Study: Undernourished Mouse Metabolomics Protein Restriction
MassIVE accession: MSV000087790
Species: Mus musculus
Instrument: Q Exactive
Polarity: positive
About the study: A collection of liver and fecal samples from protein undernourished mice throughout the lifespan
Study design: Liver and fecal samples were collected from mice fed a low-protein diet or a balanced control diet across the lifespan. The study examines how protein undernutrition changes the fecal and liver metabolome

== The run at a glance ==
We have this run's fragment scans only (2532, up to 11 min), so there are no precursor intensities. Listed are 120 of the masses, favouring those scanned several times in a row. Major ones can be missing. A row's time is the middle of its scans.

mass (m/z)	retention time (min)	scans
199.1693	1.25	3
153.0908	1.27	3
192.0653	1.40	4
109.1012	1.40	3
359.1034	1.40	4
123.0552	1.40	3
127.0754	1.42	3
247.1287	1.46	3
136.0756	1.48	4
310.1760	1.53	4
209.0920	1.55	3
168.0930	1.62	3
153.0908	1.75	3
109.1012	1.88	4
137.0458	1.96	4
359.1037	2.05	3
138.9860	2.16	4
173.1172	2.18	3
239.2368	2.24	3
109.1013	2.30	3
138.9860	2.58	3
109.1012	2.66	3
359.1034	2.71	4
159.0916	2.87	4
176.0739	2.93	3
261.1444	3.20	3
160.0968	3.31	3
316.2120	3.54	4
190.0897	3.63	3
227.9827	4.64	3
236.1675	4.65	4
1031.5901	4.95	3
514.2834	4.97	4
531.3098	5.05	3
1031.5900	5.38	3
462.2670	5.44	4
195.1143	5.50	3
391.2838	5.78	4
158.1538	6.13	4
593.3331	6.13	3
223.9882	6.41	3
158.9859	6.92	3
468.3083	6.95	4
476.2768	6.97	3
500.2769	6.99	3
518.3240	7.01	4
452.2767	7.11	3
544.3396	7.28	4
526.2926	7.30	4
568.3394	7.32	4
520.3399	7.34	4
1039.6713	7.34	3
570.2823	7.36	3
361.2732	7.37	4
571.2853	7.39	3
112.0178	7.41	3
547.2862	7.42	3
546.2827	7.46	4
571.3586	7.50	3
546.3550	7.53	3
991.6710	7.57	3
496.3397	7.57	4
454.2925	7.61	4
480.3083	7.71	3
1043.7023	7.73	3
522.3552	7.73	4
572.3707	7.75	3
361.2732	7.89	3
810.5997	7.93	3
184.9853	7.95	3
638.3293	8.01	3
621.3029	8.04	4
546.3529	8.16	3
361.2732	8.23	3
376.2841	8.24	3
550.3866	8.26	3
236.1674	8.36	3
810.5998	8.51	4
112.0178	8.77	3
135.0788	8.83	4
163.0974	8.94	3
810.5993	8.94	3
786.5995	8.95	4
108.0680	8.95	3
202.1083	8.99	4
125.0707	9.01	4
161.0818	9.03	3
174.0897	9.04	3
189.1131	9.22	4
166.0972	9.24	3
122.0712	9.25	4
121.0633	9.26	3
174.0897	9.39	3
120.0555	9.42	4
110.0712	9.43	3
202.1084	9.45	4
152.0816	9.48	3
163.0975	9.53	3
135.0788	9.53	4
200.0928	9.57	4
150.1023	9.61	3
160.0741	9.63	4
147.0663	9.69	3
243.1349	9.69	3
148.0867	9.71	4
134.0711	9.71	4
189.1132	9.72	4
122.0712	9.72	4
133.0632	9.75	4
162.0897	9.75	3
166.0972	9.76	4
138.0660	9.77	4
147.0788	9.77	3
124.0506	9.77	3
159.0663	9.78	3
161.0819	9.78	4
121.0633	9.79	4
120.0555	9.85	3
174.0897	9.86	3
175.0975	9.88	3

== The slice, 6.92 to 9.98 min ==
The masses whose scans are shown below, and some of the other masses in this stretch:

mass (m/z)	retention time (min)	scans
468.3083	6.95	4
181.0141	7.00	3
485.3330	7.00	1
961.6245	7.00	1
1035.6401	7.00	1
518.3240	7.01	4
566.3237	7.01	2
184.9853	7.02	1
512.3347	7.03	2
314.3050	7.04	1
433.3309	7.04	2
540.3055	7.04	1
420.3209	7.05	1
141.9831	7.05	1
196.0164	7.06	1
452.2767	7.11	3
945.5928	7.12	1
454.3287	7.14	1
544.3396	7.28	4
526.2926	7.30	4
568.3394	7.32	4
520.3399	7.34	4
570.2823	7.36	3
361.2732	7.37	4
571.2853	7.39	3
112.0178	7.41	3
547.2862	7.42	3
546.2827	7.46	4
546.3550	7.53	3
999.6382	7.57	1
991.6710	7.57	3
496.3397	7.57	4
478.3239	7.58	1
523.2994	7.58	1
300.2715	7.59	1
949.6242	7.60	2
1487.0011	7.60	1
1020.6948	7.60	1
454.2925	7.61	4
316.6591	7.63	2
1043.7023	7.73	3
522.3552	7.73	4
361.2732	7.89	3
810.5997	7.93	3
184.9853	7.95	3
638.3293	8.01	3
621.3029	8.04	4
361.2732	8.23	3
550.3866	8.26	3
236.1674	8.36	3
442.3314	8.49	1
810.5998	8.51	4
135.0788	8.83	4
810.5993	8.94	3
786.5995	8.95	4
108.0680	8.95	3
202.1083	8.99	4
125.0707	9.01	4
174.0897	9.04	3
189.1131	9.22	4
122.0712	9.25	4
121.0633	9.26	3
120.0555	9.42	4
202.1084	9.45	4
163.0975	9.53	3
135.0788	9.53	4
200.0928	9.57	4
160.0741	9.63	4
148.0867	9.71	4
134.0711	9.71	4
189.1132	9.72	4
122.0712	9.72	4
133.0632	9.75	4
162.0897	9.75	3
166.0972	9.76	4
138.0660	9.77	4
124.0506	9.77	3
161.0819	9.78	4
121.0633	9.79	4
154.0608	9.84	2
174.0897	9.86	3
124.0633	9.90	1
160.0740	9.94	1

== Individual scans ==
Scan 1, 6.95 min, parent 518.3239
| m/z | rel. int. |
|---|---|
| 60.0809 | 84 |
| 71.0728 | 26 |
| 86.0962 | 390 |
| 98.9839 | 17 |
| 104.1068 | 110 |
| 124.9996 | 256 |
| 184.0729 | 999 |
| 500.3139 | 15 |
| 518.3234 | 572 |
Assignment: [M+H]+ of LPC 18:3, C26H48NO7P (rule-based lipid annotation). The chain is known only by its carbons and double bonds.
Annotated peaks: 60.0809 = C3H10N+; 86.0962 = C5H12N+; 104.1068 = C5H14NO+; 124.9996 = C2H6O4P+; 184.0729 = C5H15NO4P+; 518.3234 = C26H49NO7P+ precursor

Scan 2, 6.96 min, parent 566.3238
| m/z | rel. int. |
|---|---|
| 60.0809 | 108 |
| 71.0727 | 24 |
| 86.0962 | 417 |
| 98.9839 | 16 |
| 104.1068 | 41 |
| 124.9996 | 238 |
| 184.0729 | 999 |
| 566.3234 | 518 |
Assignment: A weak lead: PC 22:5, C30H50NO8P, [M+H-H2O]+.
Annotated peaks: 60.0809 = C3H10N+; 86.0962 = C5H12N+; 104.1068 = C5H14NO+; 124.9996 = C2H6O4P+; 184.0729 = C5H15NO4P+; 566.3234 = C30H49NO7P+ precursor

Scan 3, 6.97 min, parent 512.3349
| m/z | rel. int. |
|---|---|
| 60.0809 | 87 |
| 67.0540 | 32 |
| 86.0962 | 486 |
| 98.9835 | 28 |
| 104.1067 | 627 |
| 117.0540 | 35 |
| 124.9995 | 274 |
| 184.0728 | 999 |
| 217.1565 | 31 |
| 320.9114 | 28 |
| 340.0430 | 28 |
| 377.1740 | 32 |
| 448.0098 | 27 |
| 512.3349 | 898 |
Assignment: A weak lead: LPC 16:0;O, C24H50NO8P, [M+H]+.
Annotated peaks: 60.0809 = C3H10N+; 86.0962 = C5H12N+; 104.1067 = C5H14NO+; 124.9995 = C2H6O4P+; 184.0728 = C5H15NO4P+; 512.3349 = C24H51NO8P+ precursor

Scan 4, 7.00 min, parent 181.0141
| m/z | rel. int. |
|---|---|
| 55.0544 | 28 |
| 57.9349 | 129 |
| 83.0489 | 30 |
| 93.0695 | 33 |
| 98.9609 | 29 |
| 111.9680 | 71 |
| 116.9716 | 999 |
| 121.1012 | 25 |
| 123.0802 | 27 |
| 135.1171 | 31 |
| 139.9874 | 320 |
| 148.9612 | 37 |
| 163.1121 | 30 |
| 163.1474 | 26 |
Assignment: Likely inorganic or metal-containing ion.

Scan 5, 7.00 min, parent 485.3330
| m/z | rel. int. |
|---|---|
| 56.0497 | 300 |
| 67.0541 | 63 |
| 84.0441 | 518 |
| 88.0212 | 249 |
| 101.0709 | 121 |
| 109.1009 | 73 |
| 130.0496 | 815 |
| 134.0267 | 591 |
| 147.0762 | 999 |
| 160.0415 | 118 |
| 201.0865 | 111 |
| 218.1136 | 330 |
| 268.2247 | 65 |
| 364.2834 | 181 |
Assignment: C24H45N4O6+; most likely C24H44N4O6 as [M+H]+. No structure assigned. This scan alone may not settle the call.
Annotated peaks: 56.0497 = C3H6N+; 67.0541 = C5H7+; 84.0441 = C4H6NO+; 101.0709 = C4H9N2O+; 109.1009 = C8H13+; 130.0496 = C5H8NO3+; 147.0762 = C5H11N2O3+; 201.0865 = C8H13N2O4+; 218.1136 = C8H16N3O4+; 364.2834 = C22H38NO3+ (loss of C2H7N3O3)
Candidates for C24H44N4O6 [M+H]+, with the chance of each: CCCCCCCCCCCCCC(=O)NCC(=O)NC(C)C(=O)NC(CCC(N)=O)C(=O)O: 0.38; not listed: 0.62

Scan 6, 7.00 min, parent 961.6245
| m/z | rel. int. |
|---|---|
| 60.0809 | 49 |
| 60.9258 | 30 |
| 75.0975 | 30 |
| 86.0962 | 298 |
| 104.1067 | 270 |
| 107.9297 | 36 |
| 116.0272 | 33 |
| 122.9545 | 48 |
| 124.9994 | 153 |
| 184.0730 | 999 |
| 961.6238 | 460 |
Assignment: Fragments with one fitting formula: 104.1067 C5H14NO+, 86.0962 C5H12N+. No formula scored well. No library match.

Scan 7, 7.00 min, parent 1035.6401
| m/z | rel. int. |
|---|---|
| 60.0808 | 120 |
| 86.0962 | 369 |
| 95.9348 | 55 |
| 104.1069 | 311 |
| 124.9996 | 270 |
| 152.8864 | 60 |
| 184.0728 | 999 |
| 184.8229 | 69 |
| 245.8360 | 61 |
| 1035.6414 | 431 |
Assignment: Comes out with scan 1, and together they fit one molecule, C26H48NO7P, as [M+H]+ there and [2M+H]+ here. A weak lead: LPC 18:3, C26H48NO7P, [2M+H]+. Another ion of the same compound would help confirm this.
Annotated peaks: 60.0808 = C3H10N+; 86.0962 = C5H12N+; 104.1069 = C5H14NO+; 124.9996 = C2H6O4P+; 184.0728 = C5H15NO4P+; 1035.6414 = C52H97N2O14P2+ precursor

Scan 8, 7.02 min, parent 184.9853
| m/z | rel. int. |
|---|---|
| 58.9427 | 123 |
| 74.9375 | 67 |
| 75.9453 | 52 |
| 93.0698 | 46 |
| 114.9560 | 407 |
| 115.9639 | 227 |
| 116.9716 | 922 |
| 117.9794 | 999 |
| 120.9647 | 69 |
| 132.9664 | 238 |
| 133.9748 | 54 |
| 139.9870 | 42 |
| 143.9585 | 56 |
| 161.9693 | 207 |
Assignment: Likely inorganic or metal-containing ion.

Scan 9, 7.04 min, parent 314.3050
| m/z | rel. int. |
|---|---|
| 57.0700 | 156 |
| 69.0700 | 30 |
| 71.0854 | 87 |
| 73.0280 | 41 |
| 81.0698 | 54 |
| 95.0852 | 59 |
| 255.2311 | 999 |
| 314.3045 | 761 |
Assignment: Tentatively trimethyl(2-tetradecanoyloxyethyl)azanium, CCCCCCCCCCCCCC(=O)OCC[N+](C)(C)C or a related isomer (C19H40NO2, [M]+).
Annotated peaks: 57.0700 = C4H9+; 71.0854 = C5H11+; 73.0280 = C3H5O2+; 81.0698 = C6H9+; 95.0852 = C7H11+; 255.2311 = C16H31O2+ (loss of C3H9N); 314.3045 = C19H40NO2+ precursor

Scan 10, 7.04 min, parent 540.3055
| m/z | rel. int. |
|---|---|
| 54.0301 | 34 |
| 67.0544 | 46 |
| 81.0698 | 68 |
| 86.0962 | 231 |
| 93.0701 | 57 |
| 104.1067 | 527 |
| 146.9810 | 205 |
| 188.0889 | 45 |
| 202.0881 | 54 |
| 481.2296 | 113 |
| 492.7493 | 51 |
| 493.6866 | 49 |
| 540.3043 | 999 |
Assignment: Appears at about the same time as scan 1, and the two masses fit one molecule, C26H48NO7P, as [M+H]+ there and [M+Na]+ here. A weak lead: LPC 18:3, C26H48NO7P, [M+Na]+.
Annotated peaks: 67.0544 = C5H7+; 81.0698 = C6H9+; 86.0962 = C5H12N+; 93.0701 = C7H9+; 104.1067 = C5H14NO+; 146.9810 = C2H5NaO4P+; 188.0889 = C6H15NNaO4+; 540.3043 = C26H48NNaO7P+ precursor

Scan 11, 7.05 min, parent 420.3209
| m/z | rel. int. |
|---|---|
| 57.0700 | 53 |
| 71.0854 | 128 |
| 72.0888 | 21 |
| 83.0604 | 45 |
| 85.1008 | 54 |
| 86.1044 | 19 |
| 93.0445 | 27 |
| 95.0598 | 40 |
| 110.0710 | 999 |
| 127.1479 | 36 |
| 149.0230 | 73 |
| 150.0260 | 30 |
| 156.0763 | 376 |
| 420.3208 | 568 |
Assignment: A weak lead: FA 18:1 amide of histidine, C24H41N3O3, [M+H]+.
Annotated peaks: 57.0700 = C4H9+; 71.0854 = C5H11+; 83.0604 = C4H7N2+; 85.1008 = C6H13+; 95.0598 = C5H7N2+; 110.0710 = C5H8N3+; 149.0230 = C8H5O3+; 156.0763 = C6H10N3O2+; 420.3208 = C24H42N3O3+ precursor

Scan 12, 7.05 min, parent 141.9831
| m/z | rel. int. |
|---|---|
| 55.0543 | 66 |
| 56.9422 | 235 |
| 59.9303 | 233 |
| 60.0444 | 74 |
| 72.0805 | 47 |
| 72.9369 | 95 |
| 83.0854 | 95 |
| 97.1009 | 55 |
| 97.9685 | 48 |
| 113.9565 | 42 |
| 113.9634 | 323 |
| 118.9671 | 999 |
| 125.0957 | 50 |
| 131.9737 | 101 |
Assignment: Likely inorganic or metal-containing ion.

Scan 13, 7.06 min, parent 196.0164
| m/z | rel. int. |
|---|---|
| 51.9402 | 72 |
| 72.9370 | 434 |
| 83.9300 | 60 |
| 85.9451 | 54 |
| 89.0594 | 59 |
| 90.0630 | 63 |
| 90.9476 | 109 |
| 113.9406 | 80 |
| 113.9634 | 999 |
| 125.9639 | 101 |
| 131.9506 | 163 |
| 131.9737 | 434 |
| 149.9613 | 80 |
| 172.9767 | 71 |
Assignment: Likely inorganic or metal-containing ion.

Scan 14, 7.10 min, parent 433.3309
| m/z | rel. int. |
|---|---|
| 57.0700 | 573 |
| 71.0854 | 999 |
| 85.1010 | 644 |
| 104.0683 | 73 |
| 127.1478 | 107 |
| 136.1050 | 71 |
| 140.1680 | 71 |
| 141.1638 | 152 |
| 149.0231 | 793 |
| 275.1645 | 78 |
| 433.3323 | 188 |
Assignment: C27H45O4+; most likely C27H44O4 as [M+H]+. No structure assigned. Class: Benzene and substituted derivatives.
Annotated peaks: 57.0700 = C4H9+; 71.0854 = C5H11+; 85.1010 = C6H13+; 127.1478 = C9H19+; 141.1638 = C10H21+; 149.0231 = C8H5O3+; 433.3323 = C27H45O4+ precursor
Candidates for C27H44O4 [M+H]+, with the chance of each: CC(C)CCCCCCCOC(=O)c1ccccc1C(=O)OCCCCCCC(C)C: 0.14; 2-O-decyl 1-O-nonyl benzene-1,2-dicarboxylate, CCCCCCCCCCOC(=O)c1ccccc1C(=O)OCCCCCCCCC: 0.09; not listed: 0.77

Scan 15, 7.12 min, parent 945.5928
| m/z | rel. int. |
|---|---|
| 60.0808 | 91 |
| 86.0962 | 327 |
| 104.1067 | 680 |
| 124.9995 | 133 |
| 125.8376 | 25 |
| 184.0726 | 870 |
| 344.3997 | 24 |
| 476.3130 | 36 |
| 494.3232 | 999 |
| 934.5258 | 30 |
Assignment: Fragments with one fitting formula: 104.1067 C5H14NO+, 86.0962 C5H12N+, 60.0808 C3H10N+. No formula scored well. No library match.

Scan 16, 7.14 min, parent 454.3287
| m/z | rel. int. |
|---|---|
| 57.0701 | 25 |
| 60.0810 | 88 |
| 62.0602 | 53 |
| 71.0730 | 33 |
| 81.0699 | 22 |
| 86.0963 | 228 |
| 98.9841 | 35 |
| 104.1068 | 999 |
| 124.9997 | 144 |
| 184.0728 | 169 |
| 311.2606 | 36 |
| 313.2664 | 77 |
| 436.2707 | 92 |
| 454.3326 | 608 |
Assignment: Tentative formulas, best first: C22H49NO6P+, score 0.70. If C22H49NO6P+: assigned product ions: 184.0728 C5H15NO4P+, 124.9997 C2H6O4P+, 104.1068 C5H14NO+, 86.0963 C5H12N+, 62.0602 C2H8NO+, 60.0810 C3H10N+. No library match.

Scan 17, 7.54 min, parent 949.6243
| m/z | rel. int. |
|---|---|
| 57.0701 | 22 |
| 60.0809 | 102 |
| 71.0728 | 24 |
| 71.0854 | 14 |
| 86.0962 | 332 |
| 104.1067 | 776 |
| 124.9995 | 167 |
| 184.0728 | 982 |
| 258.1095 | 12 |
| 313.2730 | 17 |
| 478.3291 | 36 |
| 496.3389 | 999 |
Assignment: Fragments with one fitting formula: 104.1067 C5H14NO+, 86.0962 C5H12N+, 60.0809 C3H10N+. No formula scored well. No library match.

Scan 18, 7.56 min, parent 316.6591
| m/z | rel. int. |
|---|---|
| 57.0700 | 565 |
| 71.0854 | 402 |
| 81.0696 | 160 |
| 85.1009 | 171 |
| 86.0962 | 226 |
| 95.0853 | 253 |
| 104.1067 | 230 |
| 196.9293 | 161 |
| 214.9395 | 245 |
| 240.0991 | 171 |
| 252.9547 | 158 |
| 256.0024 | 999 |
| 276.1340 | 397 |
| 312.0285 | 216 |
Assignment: Fragments with one fitting formula: 104.1067 C5H14NO+, 95.0853 C7H11+, 86.0962 C5H12N+, 85.1009 C6H13+, 81.0696 C6H9+, 71.0854 C5H11+, 57.0700 C4H9+. No formula scored well. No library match.

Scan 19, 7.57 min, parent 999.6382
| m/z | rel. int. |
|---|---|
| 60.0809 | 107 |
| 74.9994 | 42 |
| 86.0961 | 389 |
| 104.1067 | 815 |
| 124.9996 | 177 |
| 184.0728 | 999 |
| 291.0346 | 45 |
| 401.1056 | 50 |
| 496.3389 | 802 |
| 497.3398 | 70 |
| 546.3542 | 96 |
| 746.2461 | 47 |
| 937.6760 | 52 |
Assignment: Fragments with one fitting formula: 104.1067 C5H14NO+, 86.0961 C5H12N+, 60.0809 C3H10N+. No formula scored well. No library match.

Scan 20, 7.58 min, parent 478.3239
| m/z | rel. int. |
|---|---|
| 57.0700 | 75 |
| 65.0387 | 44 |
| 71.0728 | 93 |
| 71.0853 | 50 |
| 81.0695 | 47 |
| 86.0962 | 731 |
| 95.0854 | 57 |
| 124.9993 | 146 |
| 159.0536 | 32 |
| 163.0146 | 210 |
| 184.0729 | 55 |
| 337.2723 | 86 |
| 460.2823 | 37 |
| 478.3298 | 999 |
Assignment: Fragments with one fitting formula: 95.0854 C7H11+, 86.0962 C5H12N+, 81.0695 C6H9+, 71.0853 C5H11+, 65.0387 C5H5+, 57.0700 C4H9+. No formula scored well. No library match.

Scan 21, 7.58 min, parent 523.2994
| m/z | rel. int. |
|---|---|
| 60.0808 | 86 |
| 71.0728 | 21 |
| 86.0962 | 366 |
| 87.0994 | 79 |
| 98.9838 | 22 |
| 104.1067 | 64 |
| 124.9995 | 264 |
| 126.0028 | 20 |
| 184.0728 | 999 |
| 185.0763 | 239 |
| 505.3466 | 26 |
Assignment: Fragments with one fitting formula: 104.1067 C5H14NO+, 86.0962 C5H12N+, 60.0808 C3H10N+. No formula scored well. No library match.

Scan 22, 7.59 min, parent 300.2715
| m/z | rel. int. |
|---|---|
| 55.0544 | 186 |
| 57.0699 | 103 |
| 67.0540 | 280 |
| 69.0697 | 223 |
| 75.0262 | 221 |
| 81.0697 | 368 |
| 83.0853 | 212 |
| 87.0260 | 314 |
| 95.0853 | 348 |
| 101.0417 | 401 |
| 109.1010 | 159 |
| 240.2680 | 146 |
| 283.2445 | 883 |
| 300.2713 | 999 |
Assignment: C18H38NS+; most likely C18H37NS as [M+H]+. No structure assigned.
Annotated peaks: 55.0544 = C4H7+; 57.0699 = C4H9+; 67.0540 = C5H7+; 69.0697 = C5H9+; 75.0262 = C3H7S+; 81.0697 = C6H9+; 83.0853 = C6H11+; 87.0260 = C4H7S+; 95.0853 = C7H11+; 101.0417 = C5H9S+ (loss of C13H29N); 109.1010 = C8H13+; 240.2680 = C16H34N+ (loss of C2H4S); 283.2445 = C18H35S+ (loss of NH3); 300.2713 = C18H38NS+ precursor

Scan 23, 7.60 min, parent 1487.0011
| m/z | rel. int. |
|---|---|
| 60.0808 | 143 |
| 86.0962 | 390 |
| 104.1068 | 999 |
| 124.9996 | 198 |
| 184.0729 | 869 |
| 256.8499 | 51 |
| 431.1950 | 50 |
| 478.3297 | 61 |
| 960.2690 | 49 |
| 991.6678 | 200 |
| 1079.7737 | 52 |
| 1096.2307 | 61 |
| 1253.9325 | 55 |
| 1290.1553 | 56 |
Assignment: Fragments with one fitting formula: 104.1068 C5H14NO+, 86.0962 C5H12N+, 60.0808 C3H10N+. No formula scored well. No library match.

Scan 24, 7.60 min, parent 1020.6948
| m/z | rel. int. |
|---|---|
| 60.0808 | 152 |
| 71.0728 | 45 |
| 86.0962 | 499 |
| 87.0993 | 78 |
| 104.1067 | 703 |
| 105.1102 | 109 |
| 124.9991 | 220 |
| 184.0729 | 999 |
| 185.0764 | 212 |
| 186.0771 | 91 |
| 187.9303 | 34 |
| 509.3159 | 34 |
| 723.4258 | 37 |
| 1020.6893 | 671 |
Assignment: Fragments with one fitting formula: 104.1067 C5H14NO+, 86.0962 C5H12N+, 60.0808 C3H10N+. No formula scored well. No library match.

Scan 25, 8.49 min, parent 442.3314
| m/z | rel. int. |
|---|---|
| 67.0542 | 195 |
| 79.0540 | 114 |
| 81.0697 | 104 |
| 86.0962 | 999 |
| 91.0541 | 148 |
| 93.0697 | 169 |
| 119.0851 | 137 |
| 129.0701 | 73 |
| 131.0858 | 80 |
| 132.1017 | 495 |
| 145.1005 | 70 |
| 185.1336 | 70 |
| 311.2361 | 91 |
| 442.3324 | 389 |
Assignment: [M+H]+ of C28H43NO3. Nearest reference: FA 22:6 amide of leucine; the fit is partial. Double-bond position and branching are not determined.
Annotated peaks: 67.0542 = C5H7+; 79.0540 = C6H7+; 81.0697 = C6H9+; 86.0962 = C5H12N+; 91.0541 = C7H7+; 93.0697 = C7H9+; 119.0851 = C9H11+; 129.0701 = C10H9+; 131.0858 = C10H11+; 132.1017 = C6H14NO2+; 145.1005 = C11H13+; 442.3324 = C28H44NO3+ precursor

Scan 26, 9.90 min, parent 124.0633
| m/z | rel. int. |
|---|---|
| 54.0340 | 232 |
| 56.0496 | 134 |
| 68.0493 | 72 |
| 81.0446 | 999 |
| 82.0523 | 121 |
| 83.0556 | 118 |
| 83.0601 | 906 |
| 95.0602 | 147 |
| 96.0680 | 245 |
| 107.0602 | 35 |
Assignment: Neutral losses: CO to 96.0680, C2H2O to 82.0523. Fragments with one fitting formula: 95.0602 C5H7N2+, 83.0601 C4H7N2+, 81.0446 C4H5N2+, 68.0493 C4H6N+, 56.0496 C3H6N+, 54.0340 C3H4N+. No formula scored well. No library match.

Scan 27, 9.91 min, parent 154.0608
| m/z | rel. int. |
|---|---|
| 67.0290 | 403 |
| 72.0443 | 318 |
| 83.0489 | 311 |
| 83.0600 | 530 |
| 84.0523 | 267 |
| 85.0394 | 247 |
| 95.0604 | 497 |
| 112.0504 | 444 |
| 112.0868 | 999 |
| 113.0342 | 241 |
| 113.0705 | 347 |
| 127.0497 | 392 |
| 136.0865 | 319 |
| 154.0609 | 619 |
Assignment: Best ion formula, uncertain: C6H8N3O2+.
Annotated peaks: 67.0290 = C3H3N2+ (loss of C3H5NO2); 72.0443 = C3H6NO+ (loss of C3H2N2O); 83.0489 = C5H7O+ (loss of CHN3O); 83.0600 = C4H7N2+ (loss of C2HNO2); 85.0394 = C3H5N2O+ (loss of C3H3NO); 95.0604 = C5H7N2+ (loss of CHNO2); 112.0504 = C4H6N3O+ (loss of C2H2O); 113.0342 = C4H5N2O2+ (loss of C2H3N); 127.0497 = C5H7N2O2+ (loss of HCN); 154.0609 = C6H8N3O2+ precursor

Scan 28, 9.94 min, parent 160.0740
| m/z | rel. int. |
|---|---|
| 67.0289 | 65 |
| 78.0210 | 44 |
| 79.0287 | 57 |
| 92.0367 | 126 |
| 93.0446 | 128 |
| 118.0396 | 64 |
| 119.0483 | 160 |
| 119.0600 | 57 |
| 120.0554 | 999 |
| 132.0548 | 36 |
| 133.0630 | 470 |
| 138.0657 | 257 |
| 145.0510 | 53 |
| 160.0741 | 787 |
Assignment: Neutral losses: HCN to 133.0630. Fragments with one fitting formula: 120.0554 C6H6N3+, 119.0600 C7H7N2+, 118.0396 C6H4N3+, 93.0446 C5H5N2+. No formula scored well. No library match.

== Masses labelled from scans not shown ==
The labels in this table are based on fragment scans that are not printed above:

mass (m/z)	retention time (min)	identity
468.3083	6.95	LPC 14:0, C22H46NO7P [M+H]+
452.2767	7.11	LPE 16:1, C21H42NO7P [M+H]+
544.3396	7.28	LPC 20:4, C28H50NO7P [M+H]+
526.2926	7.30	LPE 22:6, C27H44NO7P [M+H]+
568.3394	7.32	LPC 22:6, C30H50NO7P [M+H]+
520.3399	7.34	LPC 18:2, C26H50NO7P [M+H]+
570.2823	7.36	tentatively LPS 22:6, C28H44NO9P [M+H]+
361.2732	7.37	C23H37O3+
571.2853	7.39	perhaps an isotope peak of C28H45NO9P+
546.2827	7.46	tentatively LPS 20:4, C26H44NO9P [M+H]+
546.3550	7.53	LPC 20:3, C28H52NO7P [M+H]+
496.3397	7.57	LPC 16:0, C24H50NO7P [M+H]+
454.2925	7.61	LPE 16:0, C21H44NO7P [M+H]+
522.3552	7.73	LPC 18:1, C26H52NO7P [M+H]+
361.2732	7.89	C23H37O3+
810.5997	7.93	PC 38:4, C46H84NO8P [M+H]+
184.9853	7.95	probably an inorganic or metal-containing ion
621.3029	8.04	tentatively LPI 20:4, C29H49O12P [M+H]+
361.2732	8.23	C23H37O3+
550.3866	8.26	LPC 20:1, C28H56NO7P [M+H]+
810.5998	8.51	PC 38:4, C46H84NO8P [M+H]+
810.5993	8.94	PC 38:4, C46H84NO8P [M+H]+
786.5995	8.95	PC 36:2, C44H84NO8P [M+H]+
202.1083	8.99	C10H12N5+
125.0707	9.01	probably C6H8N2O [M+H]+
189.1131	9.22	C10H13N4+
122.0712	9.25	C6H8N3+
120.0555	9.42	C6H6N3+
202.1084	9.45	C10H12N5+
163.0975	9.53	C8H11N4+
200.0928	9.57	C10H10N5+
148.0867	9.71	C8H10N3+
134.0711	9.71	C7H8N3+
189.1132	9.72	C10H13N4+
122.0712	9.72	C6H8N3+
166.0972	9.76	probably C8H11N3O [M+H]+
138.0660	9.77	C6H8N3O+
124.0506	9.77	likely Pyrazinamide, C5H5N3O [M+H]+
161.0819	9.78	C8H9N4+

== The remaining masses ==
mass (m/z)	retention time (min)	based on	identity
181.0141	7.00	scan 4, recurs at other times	probably an inorganic or metal-containing ion (perhaps background, or a peak's tail)
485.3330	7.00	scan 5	probably C24H44N4O6 [M+H]+
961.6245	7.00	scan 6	unlabelled
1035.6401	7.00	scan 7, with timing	probably [2M+H]+ of the molecule that gives 518.3240 (LPC 18:3)
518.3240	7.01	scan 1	LPC 18:3, C26H48NO7P [M+H]+
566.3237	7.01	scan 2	tentatively PC 22:5, C30H50NO8P [M+H-H2O]+
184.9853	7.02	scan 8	probably an inorganic or metal-containing ion
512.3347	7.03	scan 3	tentatively LPC 16:0;O, C24H50NO8P [M+H]+
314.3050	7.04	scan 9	tentatively trimethyl(2-tetradecanoyloxyethyl)azanium or an isomer, C19H40NO2 [M]+
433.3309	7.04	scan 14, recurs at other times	probably C27H44O4 [M+H]+ (perhaps background, or a peak's tail)
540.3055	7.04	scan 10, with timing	probably [M+Na]+ of the molecule that gives 518.3240 (LPC 18:3)
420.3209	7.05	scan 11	tentatively FA 18:1 amide of histidine, C24H41N3O3 [M+H]+
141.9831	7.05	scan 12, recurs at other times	probably an inorganic or metal-containing ion (perhaps background, or a peak's tail)
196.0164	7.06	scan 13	probably an inorganic or metal-containing ion
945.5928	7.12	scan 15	unlabelled
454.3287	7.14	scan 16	unlabelled
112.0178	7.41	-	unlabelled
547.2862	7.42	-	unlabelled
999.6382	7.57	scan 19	unlabelled
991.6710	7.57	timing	probably [2M+H]+ of the molecule that gives 496.3397 (LPC 16:0)
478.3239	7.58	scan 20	unlabelled
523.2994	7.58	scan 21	unlabelled
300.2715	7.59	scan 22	probably C18H37NS [M+H]+
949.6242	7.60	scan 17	unlabelled
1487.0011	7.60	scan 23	unlabelled
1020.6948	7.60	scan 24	unlabelled
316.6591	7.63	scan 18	unlabelled
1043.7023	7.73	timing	probably [2M+H]+ of the molecule that gives 522.3552 (LPC 18:1)
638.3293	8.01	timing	probably [M+NH4]+ of the molecule that gives 621.3029 (tentatively LPI 20:4)
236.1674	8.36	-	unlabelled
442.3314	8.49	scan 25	tentatively FA 22:6 amide of leucine or an isomer, C28H43NO3 [M+H]+
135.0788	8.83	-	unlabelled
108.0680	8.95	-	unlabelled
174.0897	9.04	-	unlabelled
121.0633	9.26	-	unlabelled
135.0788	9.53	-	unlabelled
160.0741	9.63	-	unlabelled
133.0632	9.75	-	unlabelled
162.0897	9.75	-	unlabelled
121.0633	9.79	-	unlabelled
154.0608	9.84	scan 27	tentatively C6H8N3O2+
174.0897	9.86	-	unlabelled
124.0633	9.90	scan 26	unlabelled
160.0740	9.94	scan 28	unlabelled

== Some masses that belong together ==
- At 7.01 min, 3 masses probably come from one molecule, LPC 18:3 (C26H48NO7P): 518.3240 [M+H]+, 540.3055 [M+Na]+ and 1035.6401 [2M+H]+.
- At 7.57 min, 2 masses probably come from one molecule, LPC 16:0 (C24H50NO7P): 496.3397 [M+H]+ and 991.6710 [2M+H]+.
- At 7.73 min, 2 masses probably come from one molecule, LPC 18:1 (C26H52NO7P): 522.3552 [M+H]+ and 1043.7023 [2M+H]+.
- At 8.04 min, 2 masses probably come from one molecule, tentatively LPI 20:4 (C29H49O12P): 621.3029 [M+H]+ and 638.3293 [M+NH4]+.